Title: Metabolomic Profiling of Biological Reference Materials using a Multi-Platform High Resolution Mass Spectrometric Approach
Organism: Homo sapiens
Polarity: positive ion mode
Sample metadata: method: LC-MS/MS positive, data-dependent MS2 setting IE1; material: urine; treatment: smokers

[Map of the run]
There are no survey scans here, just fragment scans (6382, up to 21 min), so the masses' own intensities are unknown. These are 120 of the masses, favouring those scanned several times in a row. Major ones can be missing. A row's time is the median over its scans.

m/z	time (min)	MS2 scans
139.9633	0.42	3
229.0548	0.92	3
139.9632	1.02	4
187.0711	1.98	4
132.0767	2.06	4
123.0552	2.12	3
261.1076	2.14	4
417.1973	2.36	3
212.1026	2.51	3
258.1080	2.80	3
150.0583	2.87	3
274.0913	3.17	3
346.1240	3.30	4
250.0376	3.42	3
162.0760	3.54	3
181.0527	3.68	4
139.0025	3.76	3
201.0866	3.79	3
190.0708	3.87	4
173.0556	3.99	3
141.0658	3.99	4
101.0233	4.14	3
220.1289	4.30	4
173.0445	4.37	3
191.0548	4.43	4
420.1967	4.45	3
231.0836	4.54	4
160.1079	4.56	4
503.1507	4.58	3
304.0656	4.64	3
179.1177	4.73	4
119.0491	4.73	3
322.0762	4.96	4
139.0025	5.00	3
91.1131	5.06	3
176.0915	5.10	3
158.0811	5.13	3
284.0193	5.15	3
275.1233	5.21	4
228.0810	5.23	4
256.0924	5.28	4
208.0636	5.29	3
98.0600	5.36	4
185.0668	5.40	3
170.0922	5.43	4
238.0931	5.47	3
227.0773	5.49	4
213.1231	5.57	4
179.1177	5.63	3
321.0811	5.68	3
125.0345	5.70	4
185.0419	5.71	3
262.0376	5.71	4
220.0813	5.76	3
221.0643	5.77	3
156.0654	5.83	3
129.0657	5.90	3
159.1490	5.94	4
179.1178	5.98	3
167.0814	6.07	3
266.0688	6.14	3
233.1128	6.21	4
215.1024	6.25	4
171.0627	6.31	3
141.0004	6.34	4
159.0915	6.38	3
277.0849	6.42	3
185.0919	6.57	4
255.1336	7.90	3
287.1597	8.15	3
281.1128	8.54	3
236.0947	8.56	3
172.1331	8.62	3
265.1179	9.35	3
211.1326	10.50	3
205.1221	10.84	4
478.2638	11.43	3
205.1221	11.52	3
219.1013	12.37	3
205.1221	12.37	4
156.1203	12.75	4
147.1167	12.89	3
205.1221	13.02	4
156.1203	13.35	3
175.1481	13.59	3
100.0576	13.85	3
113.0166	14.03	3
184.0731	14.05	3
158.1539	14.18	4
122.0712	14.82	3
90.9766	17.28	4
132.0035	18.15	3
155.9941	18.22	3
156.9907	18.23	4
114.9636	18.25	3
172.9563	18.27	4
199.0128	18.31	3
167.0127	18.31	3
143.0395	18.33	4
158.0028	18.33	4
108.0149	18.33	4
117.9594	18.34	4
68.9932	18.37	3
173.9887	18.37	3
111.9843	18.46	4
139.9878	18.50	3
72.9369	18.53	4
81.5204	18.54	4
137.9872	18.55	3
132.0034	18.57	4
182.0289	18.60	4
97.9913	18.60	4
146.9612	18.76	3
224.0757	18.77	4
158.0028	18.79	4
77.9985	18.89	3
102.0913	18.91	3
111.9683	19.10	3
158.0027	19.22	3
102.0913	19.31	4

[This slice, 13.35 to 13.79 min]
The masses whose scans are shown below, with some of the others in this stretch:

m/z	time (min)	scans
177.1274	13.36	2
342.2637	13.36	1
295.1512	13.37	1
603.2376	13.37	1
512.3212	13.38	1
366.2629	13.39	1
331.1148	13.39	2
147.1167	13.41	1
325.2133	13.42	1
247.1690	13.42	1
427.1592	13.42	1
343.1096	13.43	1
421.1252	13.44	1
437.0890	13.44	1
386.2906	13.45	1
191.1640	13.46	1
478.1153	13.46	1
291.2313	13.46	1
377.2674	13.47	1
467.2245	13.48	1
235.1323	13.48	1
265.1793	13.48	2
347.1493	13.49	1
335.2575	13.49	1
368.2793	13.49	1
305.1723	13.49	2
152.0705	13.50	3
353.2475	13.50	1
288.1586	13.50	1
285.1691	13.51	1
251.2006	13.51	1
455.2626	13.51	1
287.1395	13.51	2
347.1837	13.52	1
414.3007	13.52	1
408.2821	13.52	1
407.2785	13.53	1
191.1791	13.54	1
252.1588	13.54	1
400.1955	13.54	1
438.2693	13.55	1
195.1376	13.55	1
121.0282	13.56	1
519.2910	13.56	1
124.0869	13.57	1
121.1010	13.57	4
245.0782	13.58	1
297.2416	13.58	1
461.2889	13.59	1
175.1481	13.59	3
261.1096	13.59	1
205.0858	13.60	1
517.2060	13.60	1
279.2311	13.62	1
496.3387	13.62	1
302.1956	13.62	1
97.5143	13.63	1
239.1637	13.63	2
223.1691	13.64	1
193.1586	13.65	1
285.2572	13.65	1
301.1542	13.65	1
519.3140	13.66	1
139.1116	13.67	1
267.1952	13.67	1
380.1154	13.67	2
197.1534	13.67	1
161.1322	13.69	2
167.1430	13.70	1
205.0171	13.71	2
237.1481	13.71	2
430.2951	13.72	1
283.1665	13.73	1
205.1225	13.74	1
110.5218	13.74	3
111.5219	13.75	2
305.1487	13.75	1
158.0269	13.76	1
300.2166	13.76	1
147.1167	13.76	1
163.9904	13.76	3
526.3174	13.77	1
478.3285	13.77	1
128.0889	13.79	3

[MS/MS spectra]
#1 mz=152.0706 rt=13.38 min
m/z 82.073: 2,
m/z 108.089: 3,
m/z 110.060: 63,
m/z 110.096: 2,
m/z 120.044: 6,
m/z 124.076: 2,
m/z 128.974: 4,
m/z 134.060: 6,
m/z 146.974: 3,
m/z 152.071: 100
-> The ion is C8H10NO2+.
Peak formulas, by exact mass: m/z 110.060 C6H8NO+ loss of C2H2O; m/z 120.044 C7H6NO+ loss of CH4O; m/z 134.060 C8H8NO+ loss of H2O; m/z 152.071 precursor

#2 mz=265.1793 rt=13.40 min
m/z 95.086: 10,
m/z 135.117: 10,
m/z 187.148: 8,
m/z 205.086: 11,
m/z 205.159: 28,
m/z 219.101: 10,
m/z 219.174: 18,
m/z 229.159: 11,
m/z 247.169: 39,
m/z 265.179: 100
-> The ion is C16H25O3+.
Peak formulas, by exact mass: m/z 95.086 C7H11+ loss of C9H14O3; m/z 135.117 C10H15+ loss of C6H10O3; m/z 187.148 C14H19+ loss of C2H6O3; m/z 205.159 C14H21O+ loss of C2H4O2; m/z 219.174 C15H23O+ loss of CH2O2; m/z 229.159 C16H21O+ loss of 2 H2O; m/z 247.169 C16H23O2+ loss of H2O; m/z 265.179 precursor

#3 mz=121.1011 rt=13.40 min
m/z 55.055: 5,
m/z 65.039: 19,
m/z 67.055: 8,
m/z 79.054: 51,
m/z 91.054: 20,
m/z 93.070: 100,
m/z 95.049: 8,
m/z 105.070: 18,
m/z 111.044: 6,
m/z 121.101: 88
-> The ion is C9H13+.
Peak formulas, by exact mass: m/z 55.055 C4H7+ loss of C5H6; m/z 65.039 C5H5+ loss of C4H8; m/z 67.055 C5H7+ loss of C4H6; m/z 79.054 C6H7+ loss of C3H6; m/z 91.054 C7H7+ loss of C2H6; m/z 93.070 C7H9+ loss of C2H4; m/z 105.070 C8H9+ loss of CH4; m/z 121.101 precursor

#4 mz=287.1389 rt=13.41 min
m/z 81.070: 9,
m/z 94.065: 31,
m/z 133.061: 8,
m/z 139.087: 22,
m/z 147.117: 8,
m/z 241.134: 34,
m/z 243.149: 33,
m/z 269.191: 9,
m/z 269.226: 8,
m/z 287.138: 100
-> Ion C16H19N2O3+, likely [M+H]+ of C16H18N2O3; structure open.
Peak formulas, by exact mass: m/z 81.070 C6H9+; m/z 94.065 C6H8N+ loss of C10H11NO3; m/z 133.061 C4H9N2O3+ loss of C12H10; m/z 139.087 C7H11N2O+ loss of C9H8O2; m/z 147.117 C11H15+ loss of C5H4N2O3; m/z 241.134 C15H17N2O+ loss of CH2O2; m/z 243.149 C15H19N2O+ loss of CO2; m/z 287.138 precursor

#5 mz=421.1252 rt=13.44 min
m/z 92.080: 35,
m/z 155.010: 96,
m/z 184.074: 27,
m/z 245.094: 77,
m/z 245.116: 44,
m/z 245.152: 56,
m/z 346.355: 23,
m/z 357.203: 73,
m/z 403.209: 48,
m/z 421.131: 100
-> Ion formula probably C22H22NaO7+.

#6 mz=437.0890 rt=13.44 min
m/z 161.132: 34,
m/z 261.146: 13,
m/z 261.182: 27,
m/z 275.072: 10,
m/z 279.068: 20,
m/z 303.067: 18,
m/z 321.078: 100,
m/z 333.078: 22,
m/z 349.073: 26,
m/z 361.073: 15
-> Fragments with one fitting formula: 161.132 C12H17+. Formula: undetermined. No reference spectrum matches.

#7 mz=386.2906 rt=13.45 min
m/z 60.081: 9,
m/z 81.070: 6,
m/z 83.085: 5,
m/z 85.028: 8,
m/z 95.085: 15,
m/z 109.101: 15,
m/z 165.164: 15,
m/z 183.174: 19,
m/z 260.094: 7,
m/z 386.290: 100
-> acylcarnitine; CAR 14:1;O; C21H39NO5; [M+H]+.
Peak formulas, by exact mass: m/z 60.081 C3H10N+; m/z 81.070 C6H9+; m/z 83.085 C6H11+; m/z 85.028 C4H5O2+; m/z 95.085 C7H11+; m/z 109.101 C8H13+; m/z 165.164 C12H21+; m/z 183.174 C12H23O+; m/z 386.290 precursor

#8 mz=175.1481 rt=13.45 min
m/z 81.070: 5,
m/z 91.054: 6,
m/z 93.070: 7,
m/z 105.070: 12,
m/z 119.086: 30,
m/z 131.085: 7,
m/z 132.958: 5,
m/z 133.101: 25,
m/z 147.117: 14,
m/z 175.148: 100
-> The ion is C13H19+.
Peak formulas, by exact mass: m/z 81.070 C6H9+ loss of C7H10; m/z 91.054 C7H7+ loss of C6H12; m/z 93.070 C7H9+ loss of C6H10; m/z 105.070 C8H9+ loss of C5H10; m/z 119.086 C9H11+ loss of C4H8; m/z 131.085 C10H11+ loss of C3H8; m/z 133.101 C10H13+ loss of C3H6; m/z 147.117 C11H15+ loss of C2H4; m/z 175.148 precursor

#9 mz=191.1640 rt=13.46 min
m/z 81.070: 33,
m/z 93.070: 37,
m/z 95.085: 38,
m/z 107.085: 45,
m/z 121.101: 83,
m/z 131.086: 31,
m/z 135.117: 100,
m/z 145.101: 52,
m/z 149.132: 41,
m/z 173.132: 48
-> Ion formula probably C10H23O3+.

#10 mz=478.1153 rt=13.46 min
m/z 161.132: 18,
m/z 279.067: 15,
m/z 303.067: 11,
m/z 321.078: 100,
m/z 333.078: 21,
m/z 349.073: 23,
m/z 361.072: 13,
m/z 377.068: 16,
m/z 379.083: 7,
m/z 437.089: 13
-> Probably not a sample metabolite as such: iron adduct ion, FeC15H34O11S+.

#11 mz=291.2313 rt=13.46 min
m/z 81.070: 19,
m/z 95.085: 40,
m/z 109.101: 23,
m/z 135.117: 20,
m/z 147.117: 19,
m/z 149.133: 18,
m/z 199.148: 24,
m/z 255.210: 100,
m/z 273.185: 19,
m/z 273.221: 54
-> Ion C19H31O2+, likely [M+H]+ of C19H30O2; structure open.
Peak formulas, by exact mass: m/z 81.070 C6H9+; m/z 95.085 C7H11+ loss of C12H20O2; m/z 109.101 C8H13+ loss of C11H18O2; m/z 135.117 C10H15+ loss of C9H16O2; m/z 147.117 C11H15+ loss of C8H16O2; m/z 149.133 C11H17+ loss of C8H14O2; m/z 255.210 C19H27+ loss of 2 H2O; m/z 273.221 C19H29O+ loss of H2O

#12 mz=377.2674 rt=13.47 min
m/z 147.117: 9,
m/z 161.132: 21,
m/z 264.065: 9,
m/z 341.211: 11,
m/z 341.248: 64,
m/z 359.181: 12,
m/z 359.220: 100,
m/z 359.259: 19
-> Losses from the precursor: 2 H2O to 341.248. Fragments with one fitting formula: 161.132 C12H17+. Formula: undetermined. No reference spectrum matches.

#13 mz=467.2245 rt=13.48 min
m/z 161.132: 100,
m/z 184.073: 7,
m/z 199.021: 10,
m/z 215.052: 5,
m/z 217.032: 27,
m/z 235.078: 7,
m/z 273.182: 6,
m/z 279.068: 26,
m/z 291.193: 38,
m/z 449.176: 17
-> Losses from the precursor: C6H8O6 to 291.193. Fragments with one fitting formula: 161.132 C12H17+. Candidate ion formulas, none certain: C22H36NaO9+, score 0.30. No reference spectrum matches.

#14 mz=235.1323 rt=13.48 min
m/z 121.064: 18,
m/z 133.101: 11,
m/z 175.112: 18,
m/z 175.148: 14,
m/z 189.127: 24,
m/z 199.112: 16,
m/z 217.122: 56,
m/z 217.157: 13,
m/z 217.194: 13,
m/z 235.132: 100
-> The ion is C14H19O3+.
Peak formulas, by exact mass: m/z 121.064 C8H9O+ loss of C6H10O2; m/z 133.101 C10H13+ loss of C4H6O3; m/z 175.112 C12H15O+ loss of C2H4O2; m/z 189.127 C13H17O+ loss of CH2O2; m/z 199.112 C14H15O+ loss of 2 H2O; m/z 217.122 C14H17O2+ loss of H2O; m/z 235.132 precursor

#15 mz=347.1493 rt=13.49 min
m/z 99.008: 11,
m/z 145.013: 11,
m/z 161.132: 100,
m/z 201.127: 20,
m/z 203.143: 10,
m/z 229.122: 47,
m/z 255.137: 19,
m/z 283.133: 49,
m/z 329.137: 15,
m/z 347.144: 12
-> Ion formula probably C19H23O6+.
Peak formulas, by exact mass: m/z 99.008 C4H3O3+; m/z 145.013 C5H5O5+; m/z 161.132 C12H17+ loss of C7H6O6; m/z 201.127 C14H17O+ loss of C5H6O5; m/z 203.143 C14H19O+ loss of C5H4O5; m/z 229.122 C15H17O2+ loss of C4H6O4; m/z 255.137 C17H19O2+ loss of C2H4O4; m/z 283.133 C18H19O3+ loss of CH2O2 + H2O

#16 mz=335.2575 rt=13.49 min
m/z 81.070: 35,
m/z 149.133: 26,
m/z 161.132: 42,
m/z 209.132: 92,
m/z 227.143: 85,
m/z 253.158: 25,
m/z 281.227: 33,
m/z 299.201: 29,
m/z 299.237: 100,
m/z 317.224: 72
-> The ion is C21H35O3+.

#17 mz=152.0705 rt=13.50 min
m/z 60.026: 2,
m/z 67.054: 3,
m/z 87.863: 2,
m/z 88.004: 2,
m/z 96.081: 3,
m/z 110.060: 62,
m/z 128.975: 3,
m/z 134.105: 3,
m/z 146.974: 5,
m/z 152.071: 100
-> Ion C8H10NO2+, likely [M+H]+ of C8H9NO2; structure open.
Chance of each structure for C8H9NO2 [M+H]+: Acetaminophen, CC(=O)Nc1ccc(O)cc1 (0.23); 2-Acetamidophenol, CC(=O)Nc1ccccc1O (0.05); other (0.72)
Peak formulas, by exact mass: m/z 67.054 C5H7+ loss of C3H3NO2; m/z 96.081 C6H10N+ loss of C2O2; m/z 110.060 C6H8NO+ loss of C2H2O; m/z 152.071 precursor

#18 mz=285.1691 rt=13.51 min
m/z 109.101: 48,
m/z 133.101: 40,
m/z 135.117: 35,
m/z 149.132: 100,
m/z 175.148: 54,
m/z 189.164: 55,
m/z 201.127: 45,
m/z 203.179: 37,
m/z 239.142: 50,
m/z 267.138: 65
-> Fragments with one fitting formula: 149.132 C11H17+, 135.117 C10H15+, 133.101 C10H13+, 109.101 C8H13+. Formula: undetermined. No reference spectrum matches.

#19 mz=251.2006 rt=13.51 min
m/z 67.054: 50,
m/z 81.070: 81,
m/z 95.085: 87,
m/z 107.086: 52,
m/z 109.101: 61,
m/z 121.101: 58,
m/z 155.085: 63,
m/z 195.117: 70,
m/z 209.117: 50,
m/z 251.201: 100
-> [M+H]+ of C16H26O2; best candidate, uncertain: Sclareolide, CC1(C)CCCC2(C)C1CCC1(C)OC(=O)CC12.
Chance of each structure for C16H26O2 [M+H]+: Sclareolide, CC1(C)CCCC2(C)C1CCC1(C)OC(=O)CC12 (0.58); CC1CC2C(C)(C)CCCC2(C)C2CC(=O)OC12 (0.04); other (0.38)
Peak formulas, by exact mass: m/z 67.054 C5H7+ loss of C11H20O2; m/z 81.070 C6H9+ loss of C10H18O2; m/z 95.085 C7H11+ loss of C9H16O2; m/z 107.086 C8H11+ loss of C8H16O2; m/z 109.101 C8H13+ loss of C8H14O2; m/z 121.101 C9H13+ loss of C7H14O2; m/z 251.201 precursor

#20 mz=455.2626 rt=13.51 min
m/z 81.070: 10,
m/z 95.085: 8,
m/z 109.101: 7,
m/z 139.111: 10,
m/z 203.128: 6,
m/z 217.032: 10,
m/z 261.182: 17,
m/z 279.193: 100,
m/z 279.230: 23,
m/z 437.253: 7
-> Losses from the precursor: C6H8O6 to 279.230. Fragments with one fitting formula: 139.111 C9H15O+, 109.101 C8H13+, 95.085 C7H11+, 81.070 C6H9+. Formula: undetermined. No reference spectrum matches.

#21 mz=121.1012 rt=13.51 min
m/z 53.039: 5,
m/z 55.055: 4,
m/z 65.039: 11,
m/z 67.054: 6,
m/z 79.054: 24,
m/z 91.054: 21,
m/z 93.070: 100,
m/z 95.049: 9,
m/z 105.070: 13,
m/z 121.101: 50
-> The ion is C9H13+.
Peak formulas, by exact mass: m/z 53.039 C4H5+ loss of C5H8; m/z 55.055 C4H7+ loss of C5H6; m/z 65.039 C5H5+ loss of C4H8; m/z 67.054 C5H7+ loss of C4H6; m/z 79.054 C6H7+ loss of C3H6; m/z 91.054 C7H7+ loss of C2H6; m/z 93.070 C7H9+ loss of C2H4; m/z 105.070 C8H9+ loss of CH4; m/z 121.101 precursor

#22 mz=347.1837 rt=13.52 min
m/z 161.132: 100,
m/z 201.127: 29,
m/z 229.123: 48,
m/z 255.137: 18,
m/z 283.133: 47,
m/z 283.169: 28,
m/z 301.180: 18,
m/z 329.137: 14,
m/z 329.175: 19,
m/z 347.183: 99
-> Ion formula probably C20H27O5+. A better scan would help confirm this.
Chance of each structure: Macrocalyxoformin A, C=C1C2CCC3C(C2)(C(=O)OC2CCC4(C)COC5OCC23C54)C1O as [M+H]+ (0.11); Epinodosinol, C=C1C2CC(O)C3C(C2)(C(=O)OC2CCC(C)(C)C4C(O)OCC243)C1O as [M+H-H2O]+ (0.06); other (0.83)
Peak formulas, by exact mass: m/z 161.132 C12H17+ loss of C8H10O5; m/z 201.127 C14H17O+ loss of C6H10O4; m/z 229.123 C15H17O2+ loss of C5H10O3; m/z 255.137 C17H19O2+ loss of C3H8O3; m/z 283.133 C18H19O3+; m/z 283.169 C19H23O2+ loss of CH2O2 + H2O; m/z 301.180 C19H25O3+ loss of CH2O2; m/z 329.175 C20H25O4+ loss of H2O; m/z 347.183 precursor

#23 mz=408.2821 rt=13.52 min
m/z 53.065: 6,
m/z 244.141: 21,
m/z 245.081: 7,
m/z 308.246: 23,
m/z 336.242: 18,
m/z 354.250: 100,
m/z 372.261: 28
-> The ion is C24H39O5+. The selected precursor is its M+1 isotope peak.

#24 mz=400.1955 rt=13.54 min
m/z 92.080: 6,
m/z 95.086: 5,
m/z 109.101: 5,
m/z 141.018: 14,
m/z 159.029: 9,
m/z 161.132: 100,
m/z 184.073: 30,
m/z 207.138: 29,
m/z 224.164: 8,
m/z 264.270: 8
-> Fragments with one fitting formula: 161.132 C12H17+, 159.029 C6H7O5+, 141.018 C6H5O4+, 95.086 C7H11+. Candidate ion formulas, none certain: C19H30NO8+, score 0.43. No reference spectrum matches.

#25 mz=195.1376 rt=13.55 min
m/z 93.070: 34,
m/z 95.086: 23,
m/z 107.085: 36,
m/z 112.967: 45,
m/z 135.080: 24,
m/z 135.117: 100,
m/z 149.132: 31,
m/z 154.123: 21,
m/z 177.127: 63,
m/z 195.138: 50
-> The ion is C12H19O2+.
Peak formulas, by exact mass: m/z 93.070 C7H9+ loss of C5H10O2; m/z 95.086 C7H11+ loss of C5H8O2; m/z 107.085 C8H11+ loss of C4H8O2; m/z 135.080 C9H11O+ loss of C3H8O; m/z 135.117 C10H15+ loss of C2H4O2; m/z 149.132 C11H17+ loss of CH2O2; m/z 177.127 C12H17O+ loss of H2O; m/z 195.138 precursor

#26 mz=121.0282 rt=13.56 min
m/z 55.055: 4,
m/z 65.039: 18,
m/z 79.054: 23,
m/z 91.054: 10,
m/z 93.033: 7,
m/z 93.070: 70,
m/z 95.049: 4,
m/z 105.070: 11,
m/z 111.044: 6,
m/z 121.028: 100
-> The ion is C7H5O2+.

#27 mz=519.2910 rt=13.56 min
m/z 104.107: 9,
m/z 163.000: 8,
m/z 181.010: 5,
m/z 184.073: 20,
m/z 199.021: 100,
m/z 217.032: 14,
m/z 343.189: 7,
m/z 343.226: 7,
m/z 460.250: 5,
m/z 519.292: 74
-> Likely Pregnanediol glucuronide, CC(O)C1CCC2C3CCC4CC(OC5OC(C(=O)O)C(O)C(O)C5O)CCC4(C)C3CCC12C or a close isomer (C27H44O8, [M+Na]+). Likely class: Steroids and steroid derivatives.
Peak formulas, by exact mass: m/z 163.000 C6H4NaO4+; m/z 181.010 C6H6NaO5+; m/z 199.021 C6H8NaO6+; m/z 217.032 C6H10NaO7+; m/z 343.226 C22H31O3+; m/z 519.292 precursor

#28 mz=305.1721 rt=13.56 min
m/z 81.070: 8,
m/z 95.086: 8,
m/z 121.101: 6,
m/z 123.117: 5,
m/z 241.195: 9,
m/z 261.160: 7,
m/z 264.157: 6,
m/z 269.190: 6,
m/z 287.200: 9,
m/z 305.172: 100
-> Ion formula probably C16H26NaO4+.

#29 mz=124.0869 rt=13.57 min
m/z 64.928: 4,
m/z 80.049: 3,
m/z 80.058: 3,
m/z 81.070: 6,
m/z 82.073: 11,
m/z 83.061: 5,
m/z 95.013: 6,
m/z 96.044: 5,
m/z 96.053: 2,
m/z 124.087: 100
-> The ion is C6H10N3+.

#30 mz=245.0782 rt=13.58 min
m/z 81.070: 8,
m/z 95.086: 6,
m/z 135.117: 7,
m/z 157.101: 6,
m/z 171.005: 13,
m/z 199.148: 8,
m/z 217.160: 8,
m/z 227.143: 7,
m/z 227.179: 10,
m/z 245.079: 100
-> Ion formula probably C12H14NaO4+.

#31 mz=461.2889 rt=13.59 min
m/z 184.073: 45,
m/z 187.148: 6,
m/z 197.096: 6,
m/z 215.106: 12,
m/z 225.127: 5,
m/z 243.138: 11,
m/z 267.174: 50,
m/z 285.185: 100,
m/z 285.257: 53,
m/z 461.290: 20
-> Losses from the precursor: C6H8O6 to 285.257. Candidate ion formulas, none certain: C27H41O6+, score 0.85. If C27H41O6+: assigned ions: 285.257 C21H33+, 285.185 C19H25O2+, 267.174 C19H23O+, 243.138 C16H19O2+, 225.127 C16H17O+, 215.106 C14H15O2+, 197.096 C14H13O+, 187.148 C14H19+. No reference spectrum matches.

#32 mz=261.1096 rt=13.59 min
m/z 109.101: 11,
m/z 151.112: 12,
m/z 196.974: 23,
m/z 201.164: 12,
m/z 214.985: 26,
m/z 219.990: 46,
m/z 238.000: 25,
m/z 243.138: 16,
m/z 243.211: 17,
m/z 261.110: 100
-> Ion formula probably C13H18NaO4+. A better scan would help confirm this.

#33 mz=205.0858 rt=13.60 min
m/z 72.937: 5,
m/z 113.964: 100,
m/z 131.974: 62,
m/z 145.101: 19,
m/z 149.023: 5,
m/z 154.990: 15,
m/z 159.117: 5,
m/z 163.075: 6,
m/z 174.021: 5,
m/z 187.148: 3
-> Ion formula probably C12H13O3+. May be an in-source fragment. Much of the strong signal is not assigned to this ion.

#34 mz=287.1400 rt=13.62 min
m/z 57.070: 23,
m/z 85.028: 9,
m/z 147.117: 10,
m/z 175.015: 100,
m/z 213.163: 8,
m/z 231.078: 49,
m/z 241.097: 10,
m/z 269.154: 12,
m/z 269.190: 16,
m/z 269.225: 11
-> Ion C14H24O4P+, likely [M+H]+ of C14H23O4P; structure open. A better scan would help confirm this.
Peak formulas, by exact mass: m/z 57.070 C4H9+; m/z 147.117 C11H15+ loss of C3H9O4P; m/z 175.015 C6H8O4P+ loss of C8H16; m/z 231.078 C10H16O4P+ loss of C4H8

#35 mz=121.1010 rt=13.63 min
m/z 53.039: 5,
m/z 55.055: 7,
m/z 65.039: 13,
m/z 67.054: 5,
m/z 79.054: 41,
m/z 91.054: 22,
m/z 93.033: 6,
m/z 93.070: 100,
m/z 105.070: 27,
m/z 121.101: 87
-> The ion is C9H13+.
Peak formulas, by exact mass: m/z 53.039 C4H5+ loss of C5H8; m/z 55.055 C4H7+ loss of C5H6; m/z 65.039 C5H5+ loss of C4H8; m/z 67.054 C5H7+ loss of C4H6; m/z 79.054 C6H7+ loss of C3H6; m/z 91.054 C7H7+ loss of C2H6; m/z 93.070 C7H9+ loss of C2H4; m/z 105.070 C8H9+ loss of CH4; m/z 121.101 precursor

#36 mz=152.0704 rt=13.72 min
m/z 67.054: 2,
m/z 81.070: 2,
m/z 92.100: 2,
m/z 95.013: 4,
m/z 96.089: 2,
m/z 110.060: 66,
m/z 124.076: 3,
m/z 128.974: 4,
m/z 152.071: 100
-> The ion is C8H10NO2+.
Peak formulas, by exact mass: m/z 95.013 C5H3O2+ loss of C3H7N; m/z 110.060 C6H8NO+ loss of C2H2O; m/z 124.076 C7H10NO+ loss of CO; m/z 152.071 precursor

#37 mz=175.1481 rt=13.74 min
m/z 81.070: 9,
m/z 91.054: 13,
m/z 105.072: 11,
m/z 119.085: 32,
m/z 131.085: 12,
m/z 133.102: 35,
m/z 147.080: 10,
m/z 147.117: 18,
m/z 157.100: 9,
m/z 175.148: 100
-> The ion is C13H19+.
Peak formulas, by exact mass: m/z 81.070 C6H9+ loss of C7H10; m/z 91.054 C7H7+ loss of C6H12; m/z 119.085 C9H11+ loss of C4H8; m/z 131.085 C10H11+ loss of C3H8; m/z 133.102 C10H13+ loss of C3H6; m/z 147.117 C11H15+ loss of C2H4; m/z 175.148 precursor

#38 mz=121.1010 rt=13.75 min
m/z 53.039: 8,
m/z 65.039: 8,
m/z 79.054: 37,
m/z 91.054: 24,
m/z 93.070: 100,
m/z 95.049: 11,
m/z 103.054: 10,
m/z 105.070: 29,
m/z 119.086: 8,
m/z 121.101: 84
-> The ion is C9H13+.
Peak formulas, by exact mass: m/z 53.039 C4H5+ loss of C5H8; m/z 65.039 C5H5+ loss of C4H8; m/z 79.054 C6H7+ loss of C3H6; m/z 91.054 C7H7+ loss of C2H6; m/z 93.070 C7H9+ loss of C2H4; m/z 105.070 C8H9+ loss of CH4; m/z 121.101 precursor

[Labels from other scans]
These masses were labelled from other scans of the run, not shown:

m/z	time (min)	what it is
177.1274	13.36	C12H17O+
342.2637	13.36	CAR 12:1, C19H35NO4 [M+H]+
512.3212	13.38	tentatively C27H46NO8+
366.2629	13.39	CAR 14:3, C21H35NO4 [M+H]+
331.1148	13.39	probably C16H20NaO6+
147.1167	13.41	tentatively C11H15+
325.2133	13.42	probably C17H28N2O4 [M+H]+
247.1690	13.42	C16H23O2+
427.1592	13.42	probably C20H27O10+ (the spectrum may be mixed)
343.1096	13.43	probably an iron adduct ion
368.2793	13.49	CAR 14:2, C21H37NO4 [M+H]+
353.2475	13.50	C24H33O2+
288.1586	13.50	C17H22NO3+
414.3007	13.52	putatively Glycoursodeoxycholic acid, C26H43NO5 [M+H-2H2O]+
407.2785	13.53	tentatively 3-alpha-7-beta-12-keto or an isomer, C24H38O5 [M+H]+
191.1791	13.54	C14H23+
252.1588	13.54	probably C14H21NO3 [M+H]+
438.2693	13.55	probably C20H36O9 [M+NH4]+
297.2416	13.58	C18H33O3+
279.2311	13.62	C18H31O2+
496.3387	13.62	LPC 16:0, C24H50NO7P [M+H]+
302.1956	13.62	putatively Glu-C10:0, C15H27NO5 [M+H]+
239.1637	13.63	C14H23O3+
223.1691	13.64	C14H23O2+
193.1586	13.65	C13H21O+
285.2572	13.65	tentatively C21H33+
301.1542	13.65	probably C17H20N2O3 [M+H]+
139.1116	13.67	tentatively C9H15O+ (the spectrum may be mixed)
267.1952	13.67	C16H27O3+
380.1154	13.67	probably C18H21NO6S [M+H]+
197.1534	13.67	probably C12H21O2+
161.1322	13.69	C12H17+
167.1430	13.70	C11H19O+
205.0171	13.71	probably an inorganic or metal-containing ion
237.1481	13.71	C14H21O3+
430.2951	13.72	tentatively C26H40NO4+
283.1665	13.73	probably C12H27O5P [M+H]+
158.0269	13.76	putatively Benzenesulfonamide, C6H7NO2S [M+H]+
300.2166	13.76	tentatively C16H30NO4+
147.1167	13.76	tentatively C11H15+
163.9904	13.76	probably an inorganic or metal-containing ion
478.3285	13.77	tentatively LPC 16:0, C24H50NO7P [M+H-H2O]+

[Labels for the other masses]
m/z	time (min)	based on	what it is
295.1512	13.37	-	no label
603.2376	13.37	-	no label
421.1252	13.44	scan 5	tentatively C22H22NaO7+
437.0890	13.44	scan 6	no label
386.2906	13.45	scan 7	CAR 14:1;O, C21H39NO5 [M+H]+
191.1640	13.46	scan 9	tentatively C10H23O3+
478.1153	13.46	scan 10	probably an iron adduct ion
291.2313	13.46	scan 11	probably C19H30O2 [M+H]+
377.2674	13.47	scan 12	no label
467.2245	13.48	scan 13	no label
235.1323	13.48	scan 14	C14H19O3+
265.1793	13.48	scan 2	C16H25O3+
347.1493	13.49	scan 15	tentatively C19H23O6+
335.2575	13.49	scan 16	probably C21H35O3+
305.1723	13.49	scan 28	tentatively C16H26NaO4+
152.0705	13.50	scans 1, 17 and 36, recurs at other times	probably C8H9NO2 [M+H]+ (perhaps background, or a peak's tail)
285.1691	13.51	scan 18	no label
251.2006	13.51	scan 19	tentatively Sclareolide, C16H26O2 [M+H]+
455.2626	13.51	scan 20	no label
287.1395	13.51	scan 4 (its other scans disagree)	probably C16H18N2O3 [M+H]+
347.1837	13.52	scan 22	tentatively C20H27O5+
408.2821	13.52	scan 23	perhaps an isotope peak of C24H39O5+
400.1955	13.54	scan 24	no label
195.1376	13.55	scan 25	C12H19O2+
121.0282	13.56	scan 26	probably C7H5O2+
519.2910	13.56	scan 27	likely Pregnanediol glucuronide or an isomer, C27H44O8 [M+Na]+
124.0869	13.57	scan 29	probably C6H10N3+
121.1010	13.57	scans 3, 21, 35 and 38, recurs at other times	C9H13+ (perhaps background, or a peak's tail)
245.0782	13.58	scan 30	tentatively C12H14NaO4+
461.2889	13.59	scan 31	no label
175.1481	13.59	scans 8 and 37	C13H19+
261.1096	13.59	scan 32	tentatively C13H18NaO4+
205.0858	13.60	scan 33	tentatively C12H13O3+ (the spectrum may be mixed)
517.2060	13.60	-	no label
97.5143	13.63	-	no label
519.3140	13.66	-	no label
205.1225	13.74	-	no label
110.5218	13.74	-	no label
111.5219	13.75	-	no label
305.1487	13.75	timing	probably [M+Na]+ of the molecule that gives 283.1665 (C12H27O5P)
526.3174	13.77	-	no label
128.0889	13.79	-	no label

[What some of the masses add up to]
- At 13.73 min, 2 masses probably come from one molecule, C12H27O5P: 283.1665 [M+H]+ and 305.1487 [M+Na]+.